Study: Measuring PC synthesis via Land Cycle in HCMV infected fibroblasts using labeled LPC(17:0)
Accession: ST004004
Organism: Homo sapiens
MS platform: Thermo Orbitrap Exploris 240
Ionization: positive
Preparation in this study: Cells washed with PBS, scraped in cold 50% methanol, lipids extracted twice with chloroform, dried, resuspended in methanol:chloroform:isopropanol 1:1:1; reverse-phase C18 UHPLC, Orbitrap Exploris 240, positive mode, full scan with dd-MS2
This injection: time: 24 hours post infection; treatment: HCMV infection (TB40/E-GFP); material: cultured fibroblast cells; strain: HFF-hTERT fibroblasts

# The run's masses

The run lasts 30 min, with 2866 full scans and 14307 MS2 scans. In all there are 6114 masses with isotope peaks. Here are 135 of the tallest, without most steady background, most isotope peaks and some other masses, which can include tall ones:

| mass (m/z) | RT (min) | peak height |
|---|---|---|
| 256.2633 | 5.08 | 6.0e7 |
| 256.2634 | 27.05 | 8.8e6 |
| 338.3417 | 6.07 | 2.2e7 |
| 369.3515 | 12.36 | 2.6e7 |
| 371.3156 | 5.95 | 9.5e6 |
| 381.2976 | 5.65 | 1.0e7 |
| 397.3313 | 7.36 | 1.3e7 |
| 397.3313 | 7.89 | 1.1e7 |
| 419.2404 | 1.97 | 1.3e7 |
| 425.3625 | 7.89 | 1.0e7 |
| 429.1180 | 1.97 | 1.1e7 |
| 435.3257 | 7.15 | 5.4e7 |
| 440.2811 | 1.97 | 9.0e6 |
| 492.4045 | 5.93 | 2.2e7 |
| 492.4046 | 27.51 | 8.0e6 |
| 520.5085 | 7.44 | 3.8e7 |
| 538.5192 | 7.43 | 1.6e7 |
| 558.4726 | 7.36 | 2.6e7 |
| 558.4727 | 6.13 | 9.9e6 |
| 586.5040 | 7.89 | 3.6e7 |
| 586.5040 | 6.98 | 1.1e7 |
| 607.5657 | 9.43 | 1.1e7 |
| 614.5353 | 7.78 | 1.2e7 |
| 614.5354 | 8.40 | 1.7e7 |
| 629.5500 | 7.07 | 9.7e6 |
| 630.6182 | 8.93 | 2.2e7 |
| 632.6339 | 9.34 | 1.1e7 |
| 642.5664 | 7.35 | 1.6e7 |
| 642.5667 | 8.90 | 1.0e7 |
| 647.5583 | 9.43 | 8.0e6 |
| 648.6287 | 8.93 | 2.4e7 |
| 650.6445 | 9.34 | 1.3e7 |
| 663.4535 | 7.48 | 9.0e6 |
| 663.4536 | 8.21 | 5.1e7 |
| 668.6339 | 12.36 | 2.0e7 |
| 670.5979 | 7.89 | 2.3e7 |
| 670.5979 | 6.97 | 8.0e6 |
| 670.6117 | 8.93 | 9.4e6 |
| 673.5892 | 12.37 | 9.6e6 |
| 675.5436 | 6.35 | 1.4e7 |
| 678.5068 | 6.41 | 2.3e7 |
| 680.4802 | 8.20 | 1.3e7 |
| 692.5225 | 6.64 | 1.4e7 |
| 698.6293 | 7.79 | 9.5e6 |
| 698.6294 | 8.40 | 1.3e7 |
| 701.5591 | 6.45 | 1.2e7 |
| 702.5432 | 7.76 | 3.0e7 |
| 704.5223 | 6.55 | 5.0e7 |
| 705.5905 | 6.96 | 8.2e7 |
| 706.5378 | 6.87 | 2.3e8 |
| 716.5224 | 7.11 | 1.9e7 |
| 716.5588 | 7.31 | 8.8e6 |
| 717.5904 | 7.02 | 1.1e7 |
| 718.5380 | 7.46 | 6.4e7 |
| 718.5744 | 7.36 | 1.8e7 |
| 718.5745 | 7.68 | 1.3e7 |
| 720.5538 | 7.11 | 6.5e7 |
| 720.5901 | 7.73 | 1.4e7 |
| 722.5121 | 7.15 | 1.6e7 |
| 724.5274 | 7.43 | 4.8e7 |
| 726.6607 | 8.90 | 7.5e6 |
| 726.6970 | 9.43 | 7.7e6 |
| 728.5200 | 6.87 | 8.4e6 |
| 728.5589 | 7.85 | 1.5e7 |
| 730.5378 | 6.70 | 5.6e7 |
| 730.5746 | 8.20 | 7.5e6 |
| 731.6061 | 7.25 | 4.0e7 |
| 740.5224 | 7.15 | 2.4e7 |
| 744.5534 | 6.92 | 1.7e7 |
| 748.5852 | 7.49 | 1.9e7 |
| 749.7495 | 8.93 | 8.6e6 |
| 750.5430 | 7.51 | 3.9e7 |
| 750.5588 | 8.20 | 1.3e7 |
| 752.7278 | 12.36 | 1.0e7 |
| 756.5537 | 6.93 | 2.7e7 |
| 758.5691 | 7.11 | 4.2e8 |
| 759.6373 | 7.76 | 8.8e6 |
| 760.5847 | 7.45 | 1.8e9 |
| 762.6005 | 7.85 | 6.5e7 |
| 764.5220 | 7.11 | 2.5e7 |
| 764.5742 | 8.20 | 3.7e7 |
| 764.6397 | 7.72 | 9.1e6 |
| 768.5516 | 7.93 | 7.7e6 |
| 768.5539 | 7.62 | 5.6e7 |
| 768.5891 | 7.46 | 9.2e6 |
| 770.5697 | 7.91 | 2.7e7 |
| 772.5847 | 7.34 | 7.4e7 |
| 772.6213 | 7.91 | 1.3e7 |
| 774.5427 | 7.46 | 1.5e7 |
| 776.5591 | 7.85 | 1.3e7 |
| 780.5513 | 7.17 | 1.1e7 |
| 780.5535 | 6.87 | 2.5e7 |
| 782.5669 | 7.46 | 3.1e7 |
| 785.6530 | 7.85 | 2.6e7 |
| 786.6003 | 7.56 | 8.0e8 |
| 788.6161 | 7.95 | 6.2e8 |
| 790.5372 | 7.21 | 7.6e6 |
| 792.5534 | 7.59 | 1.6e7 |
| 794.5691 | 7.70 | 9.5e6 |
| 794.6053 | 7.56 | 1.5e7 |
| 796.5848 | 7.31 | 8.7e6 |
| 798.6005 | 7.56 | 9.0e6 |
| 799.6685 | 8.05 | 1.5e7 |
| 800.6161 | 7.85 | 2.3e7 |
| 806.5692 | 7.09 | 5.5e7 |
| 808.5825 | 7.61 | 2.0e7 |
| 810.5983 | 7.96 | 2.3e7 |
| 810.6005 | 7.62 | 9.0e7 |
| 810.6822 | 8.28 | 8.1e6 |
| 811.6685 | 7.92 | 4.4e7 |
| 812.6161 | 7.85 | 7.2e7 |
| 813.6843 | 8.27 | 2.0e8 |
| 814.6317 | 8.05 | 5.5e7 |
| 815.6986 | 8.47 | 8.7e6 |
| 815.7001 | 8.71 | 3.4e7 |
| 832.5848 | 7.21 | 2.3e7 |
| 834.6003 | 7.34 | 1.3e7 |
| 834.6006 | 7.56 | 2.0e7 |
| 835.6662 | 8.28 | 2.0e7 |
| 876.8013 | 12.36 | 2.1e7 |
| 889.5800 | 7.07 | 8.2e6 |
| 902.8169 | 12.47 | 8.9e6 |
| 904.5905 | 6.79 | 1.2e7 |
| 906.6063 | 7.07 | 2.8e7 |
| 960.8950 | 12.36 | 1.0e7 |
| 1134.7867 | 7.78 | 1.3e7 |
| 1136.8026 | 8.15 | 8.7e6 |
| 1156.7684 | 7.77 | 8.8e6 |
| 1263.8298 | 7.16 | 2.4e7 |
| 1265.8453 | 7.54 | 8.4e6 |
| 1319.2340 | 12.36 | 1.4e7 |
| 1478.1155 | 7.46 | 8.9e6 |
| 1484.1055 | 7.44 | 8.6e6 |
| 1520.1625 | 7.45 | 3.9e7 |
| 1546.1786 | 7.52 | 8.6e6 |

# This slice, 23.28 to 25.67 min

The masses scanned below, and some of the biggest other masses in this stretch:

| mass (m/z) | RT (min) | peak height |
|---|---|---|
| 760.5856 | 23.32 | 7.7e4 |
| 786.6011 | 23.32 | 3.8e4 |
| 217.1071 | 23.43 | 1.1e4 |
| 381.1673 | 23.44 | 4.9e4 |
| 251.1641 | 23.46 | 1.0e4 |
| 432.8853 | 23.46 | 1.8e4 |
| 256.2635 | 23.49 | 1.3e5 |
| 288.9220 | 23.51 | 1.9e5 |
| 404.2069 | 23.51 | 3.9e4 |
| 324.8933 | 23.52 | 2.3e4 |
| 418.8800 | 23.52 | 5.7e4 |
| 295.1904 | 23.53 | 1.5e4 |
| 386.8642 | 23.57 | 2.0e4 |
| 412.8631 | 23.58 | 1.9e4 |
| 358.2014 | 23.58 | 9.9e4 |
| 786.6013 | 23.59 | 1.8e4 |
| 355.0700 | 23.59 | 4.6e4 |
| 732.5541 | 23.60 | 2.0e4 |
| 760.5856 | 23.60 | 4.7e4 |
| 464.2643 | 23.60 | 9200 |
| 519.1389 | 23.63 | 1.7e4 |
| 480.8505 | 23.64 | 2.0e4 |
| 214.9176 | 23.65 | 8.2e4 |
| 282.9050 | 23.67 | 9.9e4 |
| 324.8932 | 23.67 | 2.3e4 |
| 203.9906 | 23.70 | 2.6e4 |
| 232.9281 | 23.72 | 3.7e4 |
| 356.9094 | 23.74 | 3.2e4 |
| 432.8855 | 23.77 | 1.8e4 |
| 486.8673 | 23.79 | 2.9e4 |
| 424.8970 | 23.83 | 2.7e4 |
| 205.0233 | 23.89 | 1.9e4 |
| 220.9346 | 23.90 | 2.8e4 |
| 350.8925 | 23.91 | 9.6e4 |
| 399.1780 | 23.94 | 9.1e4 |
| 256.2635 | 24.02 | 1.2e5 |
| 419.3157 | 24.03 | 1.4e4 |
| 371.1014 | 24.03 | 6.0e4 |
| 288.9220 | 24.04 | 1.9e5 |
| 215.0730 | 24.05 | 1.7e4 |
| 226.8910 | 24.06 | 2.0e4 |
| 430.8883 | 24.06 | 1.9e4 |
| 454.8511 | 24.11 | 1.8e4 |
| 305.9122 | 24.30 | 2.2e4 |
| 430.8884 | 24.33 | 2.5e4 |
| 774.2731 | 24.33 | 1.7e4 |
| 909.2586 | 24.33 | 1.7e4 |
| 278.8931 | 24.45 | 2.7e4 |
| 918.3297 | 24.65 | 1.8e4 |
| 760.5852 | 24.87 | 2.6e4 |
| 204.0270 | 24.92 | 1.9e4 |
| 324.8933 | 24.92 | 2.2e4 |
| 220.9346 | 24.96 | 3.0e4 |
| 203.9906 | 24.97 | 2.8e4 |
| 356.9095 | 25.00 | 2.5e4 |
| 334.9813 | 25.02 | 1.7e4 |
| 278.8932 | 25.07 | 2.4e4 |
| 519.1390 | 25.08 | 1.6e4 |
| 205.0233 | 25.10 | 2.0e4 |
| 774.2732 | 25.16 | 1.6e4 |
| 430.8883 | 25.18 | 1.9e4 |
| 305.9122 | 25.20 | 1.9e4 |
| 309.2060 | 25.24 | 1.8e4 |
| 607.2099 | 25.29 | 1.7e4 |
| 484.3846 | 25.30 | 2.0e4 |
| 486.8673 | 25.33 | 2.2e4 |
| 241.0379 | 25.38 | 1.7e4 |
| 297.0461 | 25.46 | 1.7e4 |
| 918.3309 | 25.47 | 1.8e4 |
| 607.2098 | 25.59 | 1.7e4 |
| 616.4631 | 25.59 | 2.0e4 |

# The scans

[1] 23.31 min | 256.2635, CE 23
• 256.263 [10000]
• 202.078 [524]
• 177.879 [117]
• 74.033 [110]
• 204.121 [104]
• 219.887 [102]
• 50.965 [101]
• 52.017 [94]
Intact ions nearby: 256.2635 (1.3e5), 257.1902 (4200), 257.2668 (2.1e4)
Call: Ion formula probably C16H34NO+. This scan alone may not settle the call.

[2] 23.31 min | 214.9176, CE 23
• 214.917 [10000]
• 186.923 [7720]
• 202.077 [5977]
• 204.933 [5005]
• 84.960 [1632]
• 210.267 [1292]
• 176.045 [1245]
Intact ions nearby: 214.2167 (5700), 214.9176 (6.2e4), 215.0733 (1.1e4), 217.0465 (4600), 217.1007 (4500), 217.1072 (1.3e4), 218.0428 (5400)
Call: Ion formula probably C5HClNaO4S+. This scan alone may not settle the call.

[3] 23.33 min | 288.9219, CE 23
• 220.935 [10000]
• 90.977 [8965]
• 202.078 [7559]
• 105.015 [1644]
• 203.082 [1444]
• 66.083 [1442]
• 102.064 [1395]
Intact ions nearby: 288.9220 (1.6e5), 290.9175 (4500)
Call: Likely inorganic or metal-containing ion. This scan alone may not settle the call. Confidence 0.78.

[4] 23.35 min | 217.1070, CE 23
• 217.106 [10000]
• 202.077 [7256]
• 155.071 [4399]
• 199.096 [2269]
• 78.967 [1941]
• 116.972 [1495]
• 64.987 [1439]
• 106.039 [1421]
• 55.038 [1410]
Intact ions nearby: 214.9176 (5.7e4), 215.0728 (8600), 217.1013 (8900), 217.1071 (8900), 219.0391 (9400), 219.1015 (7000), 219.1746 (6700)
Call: Ion formula probably C10H17O5+.

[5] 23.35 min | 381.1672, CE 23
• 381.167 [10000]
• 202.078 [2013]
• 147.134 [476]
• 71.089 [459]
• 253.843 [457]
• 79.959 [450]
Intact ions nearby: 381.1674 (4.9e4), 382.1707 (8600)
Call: Ranked ion formulas (unconfirmed): C16H30O8P+ 0.12. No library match.

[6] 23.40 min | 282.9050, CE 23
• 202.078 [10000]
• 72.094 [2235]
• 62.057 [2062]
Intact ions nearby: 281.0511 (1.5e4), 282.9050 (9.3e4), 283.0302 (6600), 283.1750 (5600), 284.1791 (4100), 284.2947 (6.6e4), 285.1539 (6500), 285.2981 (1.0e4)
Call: Likely inorganic or metal-containing ion. This scan alone may not settle the call. Confidence 0.78.

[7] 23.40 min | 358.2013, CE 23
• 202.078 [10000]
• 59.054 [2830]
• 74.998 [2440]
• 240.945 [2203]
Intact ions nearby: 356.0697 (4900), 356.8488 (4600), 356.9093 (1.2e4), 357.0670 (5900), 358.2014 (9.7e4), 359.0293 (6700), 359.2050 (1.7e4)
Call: Ion formula probably C21H28NO4+. This scan alone may not settle the call. Much of the strong signal is not assigned to this ion.

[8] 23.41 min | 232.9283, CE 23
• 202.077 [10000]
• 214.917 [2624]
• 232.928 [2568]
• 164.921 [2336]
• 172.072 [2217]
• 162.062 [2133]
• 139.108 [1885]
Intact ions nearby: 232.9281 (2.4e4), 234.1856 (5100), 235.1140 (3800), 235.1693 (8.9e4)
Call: Likely inorganic or metal-containing ion. This scan alone may not settle the call. Confidence 0.78.

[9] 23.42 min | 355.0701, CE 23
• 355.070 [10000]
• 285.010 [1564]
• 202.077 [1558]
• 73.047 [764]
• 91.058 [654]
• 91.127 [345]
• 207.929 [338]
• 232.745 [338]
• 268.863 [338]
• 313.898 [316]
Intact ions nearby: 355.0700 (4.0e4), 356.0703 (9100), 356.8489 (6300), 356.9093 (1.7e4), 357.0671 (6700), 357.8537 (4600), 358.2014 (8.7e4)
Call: Likely siloxane background ion. Confidence 0.95.

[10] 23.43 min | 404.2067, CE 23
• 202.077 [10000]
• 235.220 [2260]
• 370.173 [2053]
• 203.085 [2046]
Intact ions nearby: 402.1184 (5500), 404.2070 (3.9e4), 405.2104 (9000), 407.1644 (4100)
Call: Ion formula probably C22H30NO6+. Confidence 0.62.
Fragment ions:
- 203.085 C16H11+

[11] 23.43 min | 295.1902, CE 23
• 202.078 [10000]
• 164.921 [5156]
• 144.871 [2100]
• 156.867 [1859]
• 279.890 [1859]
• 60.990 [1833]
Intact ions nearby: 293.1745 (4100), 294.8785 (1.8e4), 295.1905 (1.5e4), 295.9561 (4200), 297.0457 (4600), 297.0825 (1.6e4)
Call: Ion formula probably C17H27O4+. Another ion of the same compound would help confirm this. Much of the strong signal is not assigned to this ion. The spectrum may be mixed.

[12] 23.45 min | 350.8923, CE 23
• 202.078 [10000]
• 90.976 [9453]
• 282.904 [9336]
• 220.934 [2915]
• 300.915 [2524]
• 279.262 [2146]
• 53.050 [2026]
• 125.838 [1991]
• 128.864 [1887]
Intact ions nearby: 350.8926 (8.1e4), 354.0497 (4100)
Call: Likely inorganic or metal-containing ion. Confidence 0.80.

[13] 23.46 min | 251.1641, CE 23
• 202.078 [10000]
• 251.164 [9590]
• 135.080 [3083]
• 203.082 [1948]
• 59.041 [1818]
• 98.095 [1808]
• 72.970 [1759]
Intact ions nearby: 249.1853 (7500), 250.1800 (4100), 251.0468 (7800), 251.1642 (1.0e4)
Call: Ion formula probably C15H23O3+.

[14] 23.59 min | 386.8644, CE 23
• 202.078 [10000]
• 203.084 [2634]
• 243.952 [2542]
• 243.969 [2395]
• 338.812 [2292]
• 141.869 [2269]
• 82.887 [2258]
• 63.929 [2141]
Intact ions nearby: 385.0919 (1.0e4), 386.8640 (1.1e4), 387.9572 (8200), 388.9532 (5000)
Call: Likely inorganic or metal-containing ion. Confidence 0.65.

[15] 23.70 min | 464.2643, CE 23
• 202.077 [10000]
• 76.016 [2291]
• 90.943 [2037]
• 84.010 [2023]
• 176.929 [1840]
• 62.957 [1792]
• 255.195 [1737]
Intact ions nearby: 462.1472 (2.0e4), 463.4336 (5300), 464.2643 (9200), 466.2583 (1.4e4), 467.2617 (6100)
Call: Ranked ion formulas (unconfirmed): C25H38NO7+ 0.09. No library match.

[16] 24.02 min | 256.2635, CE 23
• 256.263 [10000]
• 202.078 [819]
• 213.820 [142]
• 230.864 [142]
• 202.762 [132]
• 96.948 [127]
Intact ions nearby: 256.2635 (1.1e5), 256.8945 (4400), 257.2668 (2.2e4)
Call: Ion formula probably C16H34NO+. Another ion of the same compound would help confirm this.

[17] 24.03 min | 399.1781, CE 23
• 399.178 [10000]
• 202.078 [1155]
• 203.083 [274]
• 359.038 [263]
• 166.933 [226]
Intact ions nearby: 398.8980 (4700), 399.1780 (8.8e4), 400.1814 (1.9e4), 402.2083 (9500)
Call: Ion formula probably C21H28NaO6+. Confidence 0.52.

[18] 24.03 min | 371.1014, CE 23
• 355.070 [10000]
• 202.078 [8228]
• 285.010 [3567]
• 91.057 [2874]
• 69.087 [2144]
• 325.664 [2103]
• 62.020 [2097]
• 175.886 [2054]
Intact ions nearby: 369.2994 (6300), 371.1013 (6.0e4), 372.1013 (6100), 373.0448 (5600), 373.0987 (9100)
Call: Likely siloxane background ion. This scan alone may not settle the call. Confidence 0.93.

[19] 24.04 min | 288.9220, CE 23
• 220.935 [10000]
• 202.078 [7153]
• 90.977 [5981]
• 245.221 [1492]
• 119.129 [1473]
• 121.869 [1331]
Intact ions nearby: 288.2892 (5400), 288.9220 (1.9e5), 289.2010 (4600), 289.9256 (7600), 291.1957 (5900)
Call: Likely inorganic or metal-containing ion. This scan alone may not settle the call. Confidence 0.78.

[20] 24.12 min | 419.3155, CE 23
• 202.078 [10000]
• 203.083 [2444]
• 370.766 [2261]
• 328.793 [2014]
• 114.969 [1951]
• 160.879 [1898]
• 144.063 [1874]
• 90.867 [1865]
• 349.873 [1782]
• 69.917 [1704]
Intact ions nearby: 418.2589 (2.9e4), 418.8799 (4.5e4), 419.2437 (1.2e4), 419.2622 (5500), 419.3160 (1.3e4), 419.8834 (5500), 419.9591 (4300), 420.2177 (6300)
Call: Ion formula probably C26H43O4+. Much of the strong signal is not assigned to this ion. The spectrum may be mixed.

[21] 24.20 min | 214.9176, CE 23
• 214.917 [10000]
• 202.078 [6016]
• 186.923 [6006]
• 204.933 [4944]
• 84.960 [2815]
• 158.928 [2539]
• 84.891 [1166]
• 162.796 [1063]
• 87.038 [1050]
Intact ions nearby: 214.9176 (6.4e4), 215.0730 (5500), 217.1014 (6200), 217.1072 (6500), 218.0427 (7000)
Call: Likely inorganic or metal-containing ion. This scan alone may not settle the call. Confidence 0.78.

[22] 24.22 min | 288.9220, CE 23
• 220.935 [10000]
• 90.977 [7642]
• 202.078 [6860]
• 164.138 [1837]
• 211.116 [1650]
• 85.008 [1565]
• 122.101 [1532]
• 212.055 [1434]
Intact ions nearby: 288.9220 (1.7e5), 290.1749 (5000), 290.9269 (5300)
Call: Likely inorganic or metal-containing ion. This scan alone may not settle the call. Confidence 0.78.

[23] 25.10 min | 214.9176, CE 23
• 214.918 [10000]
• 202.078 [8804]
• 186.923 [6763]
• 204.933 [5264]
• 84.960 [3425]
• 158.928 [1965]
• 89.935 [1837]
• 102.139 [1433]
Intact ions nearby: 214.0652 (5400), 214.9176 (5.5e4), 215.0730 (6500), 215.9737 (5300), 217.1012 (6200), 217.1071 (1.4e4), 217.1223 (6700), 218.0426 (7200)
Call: Likely inorganic or metal-containing ion. This scan alone may not settle the call. Confidence 0.78.

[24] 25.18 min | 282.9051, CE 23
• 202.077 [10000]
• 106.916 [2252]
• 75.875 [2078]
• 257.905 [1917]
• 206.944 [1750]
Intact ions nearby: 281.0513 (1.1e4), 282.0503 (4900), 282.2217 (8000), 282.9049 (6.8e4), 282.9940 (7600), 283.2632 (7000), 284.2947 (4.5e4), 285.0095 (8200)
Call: Likely inorganic or metal-containing ion. Confidence 0.65.

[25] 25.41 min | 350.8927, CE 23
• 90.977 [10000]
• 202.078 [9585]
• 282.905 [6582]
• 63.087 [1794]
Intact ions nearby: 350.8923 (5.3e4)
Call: Likely inorganic or metal-containing ion. Confidence 0.80.

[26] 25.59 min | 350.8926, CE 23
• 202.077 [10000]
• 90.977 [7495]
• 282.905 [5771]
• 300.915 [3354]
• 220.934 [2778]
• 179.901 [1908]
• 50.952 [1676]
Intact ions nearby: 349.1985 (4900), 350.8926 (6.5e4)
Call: Likely inorganic or metal-containing ion. Confidence 0.80.

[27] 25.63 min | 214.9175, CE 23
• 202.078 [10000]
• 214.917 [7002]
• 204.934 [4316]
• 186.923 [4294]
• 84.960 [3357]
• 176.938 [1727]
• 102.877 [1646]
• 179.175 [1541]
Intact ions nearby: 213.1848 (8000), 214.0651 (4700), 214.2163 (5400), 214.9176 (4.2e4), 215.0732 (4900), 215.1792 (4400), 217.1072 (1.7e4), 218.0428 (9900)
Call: Likely inorganic or metal-containing ion. This scan alone may not settle the call. Confidence 0.78.

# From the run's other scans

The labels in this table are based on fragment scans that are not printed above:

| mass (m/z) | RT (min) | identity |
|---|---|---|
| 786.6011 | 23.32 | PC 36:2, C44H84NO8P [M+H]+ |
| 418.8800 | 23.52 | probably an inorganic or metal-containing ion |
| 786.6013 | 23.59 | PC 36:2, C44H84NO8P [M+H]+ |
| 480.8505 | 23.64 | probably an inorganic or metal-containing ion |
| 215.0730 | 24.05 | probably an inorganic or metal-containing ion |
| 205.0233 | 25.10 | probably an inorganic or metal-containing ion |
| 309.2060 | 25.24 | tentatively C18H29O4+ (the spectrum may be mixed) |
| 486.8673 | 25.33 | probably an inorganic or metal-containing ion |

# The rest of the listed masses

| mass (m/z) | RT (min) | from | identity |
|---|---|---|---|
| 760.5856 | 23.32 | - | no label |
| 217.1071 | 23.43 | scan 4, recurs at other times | tentatively C10H17O5+ (perhaps background, or a peak's tail) |
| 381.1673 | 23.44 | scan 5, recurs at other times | no label (perhaps background, or a peak's tail) |
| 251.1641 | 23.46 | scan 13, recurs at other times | tentatively C15H23O3+ (perhaps background, or a peak's tail) |
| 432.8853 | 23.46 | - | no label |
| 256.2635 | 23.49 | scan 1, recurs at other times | tentatively C16H34NO+ (perhaps background, or a peak's tail) |
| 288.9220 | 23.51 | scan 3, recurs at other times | probably an inorganic or metal-containing ion (perhaps background, or a peak's tail) |
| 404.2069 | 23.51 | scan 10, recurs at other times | tentatively C22H30NO6+ (perhaps background, or a peak's tail) |
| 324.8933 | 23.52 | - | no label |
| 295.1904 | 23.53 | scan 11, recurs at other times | tentatively C17H27O4+ (the spectrum may be mixed) (perhaps background, or a peak's tail) |
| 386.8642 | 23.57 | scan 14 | probably an inorganic or metal-containing ion |
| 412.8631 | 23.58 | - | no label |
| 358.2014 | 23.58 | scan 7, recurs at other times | tentatively C21H28NO4+ (the spectrum may be mixed) (perhaps background, or a peak's tail) |
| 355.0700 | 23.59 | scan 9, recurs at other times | probably a siloxane background ion (perhaps background, or a peak's tail) |
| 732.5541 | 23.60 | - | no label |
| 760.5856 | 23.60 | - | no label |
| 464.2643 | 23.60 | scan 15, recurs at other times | no label (perhaps background, or a peak's tail) |
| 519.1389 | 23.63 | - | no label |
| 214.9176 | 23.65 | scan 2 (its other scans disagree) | tentatively C5HClNaO4S+ |
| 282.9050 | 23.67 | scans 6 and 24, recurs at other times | probably an inorganic or metal-containing ion (perhaps background, or a peak's tail) |
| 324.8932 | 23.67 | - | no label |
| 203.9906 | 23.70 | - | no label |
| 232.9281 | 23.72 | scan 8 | probably an inorganic or metal-containing ion |
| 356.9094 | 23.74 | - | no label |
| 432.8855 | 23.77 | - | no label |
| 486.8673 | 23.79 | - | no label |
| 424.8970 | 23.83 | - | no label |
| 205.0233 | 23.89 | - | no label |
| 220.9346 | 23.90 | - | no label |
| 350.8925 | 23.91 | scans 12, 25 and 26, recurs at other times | probably an inorganic or metal-containing ion (perhaps background, or a peak's tail) |
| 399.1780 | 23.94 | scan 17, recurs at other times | tentatively C21H28NaO6+ (perhaps background, or a peak's tail) |
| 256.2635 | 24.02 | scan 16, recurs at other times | tentatively C16H34NO+ (perhaps background, or a peak's tail) |
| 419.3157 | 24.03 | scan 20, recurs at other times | tentatively C26H43O4+ (the spectrum may be mixed) (perhaps background, or a peak's tail) |
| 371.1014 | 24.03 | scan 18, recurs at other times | probably a siloxane background ion (perhaps background, or a peak's tail) |
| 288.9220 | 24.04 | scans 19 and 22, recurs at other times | probably an inorganic or metal-containing ion (perhaps background, or a peak's tail) |
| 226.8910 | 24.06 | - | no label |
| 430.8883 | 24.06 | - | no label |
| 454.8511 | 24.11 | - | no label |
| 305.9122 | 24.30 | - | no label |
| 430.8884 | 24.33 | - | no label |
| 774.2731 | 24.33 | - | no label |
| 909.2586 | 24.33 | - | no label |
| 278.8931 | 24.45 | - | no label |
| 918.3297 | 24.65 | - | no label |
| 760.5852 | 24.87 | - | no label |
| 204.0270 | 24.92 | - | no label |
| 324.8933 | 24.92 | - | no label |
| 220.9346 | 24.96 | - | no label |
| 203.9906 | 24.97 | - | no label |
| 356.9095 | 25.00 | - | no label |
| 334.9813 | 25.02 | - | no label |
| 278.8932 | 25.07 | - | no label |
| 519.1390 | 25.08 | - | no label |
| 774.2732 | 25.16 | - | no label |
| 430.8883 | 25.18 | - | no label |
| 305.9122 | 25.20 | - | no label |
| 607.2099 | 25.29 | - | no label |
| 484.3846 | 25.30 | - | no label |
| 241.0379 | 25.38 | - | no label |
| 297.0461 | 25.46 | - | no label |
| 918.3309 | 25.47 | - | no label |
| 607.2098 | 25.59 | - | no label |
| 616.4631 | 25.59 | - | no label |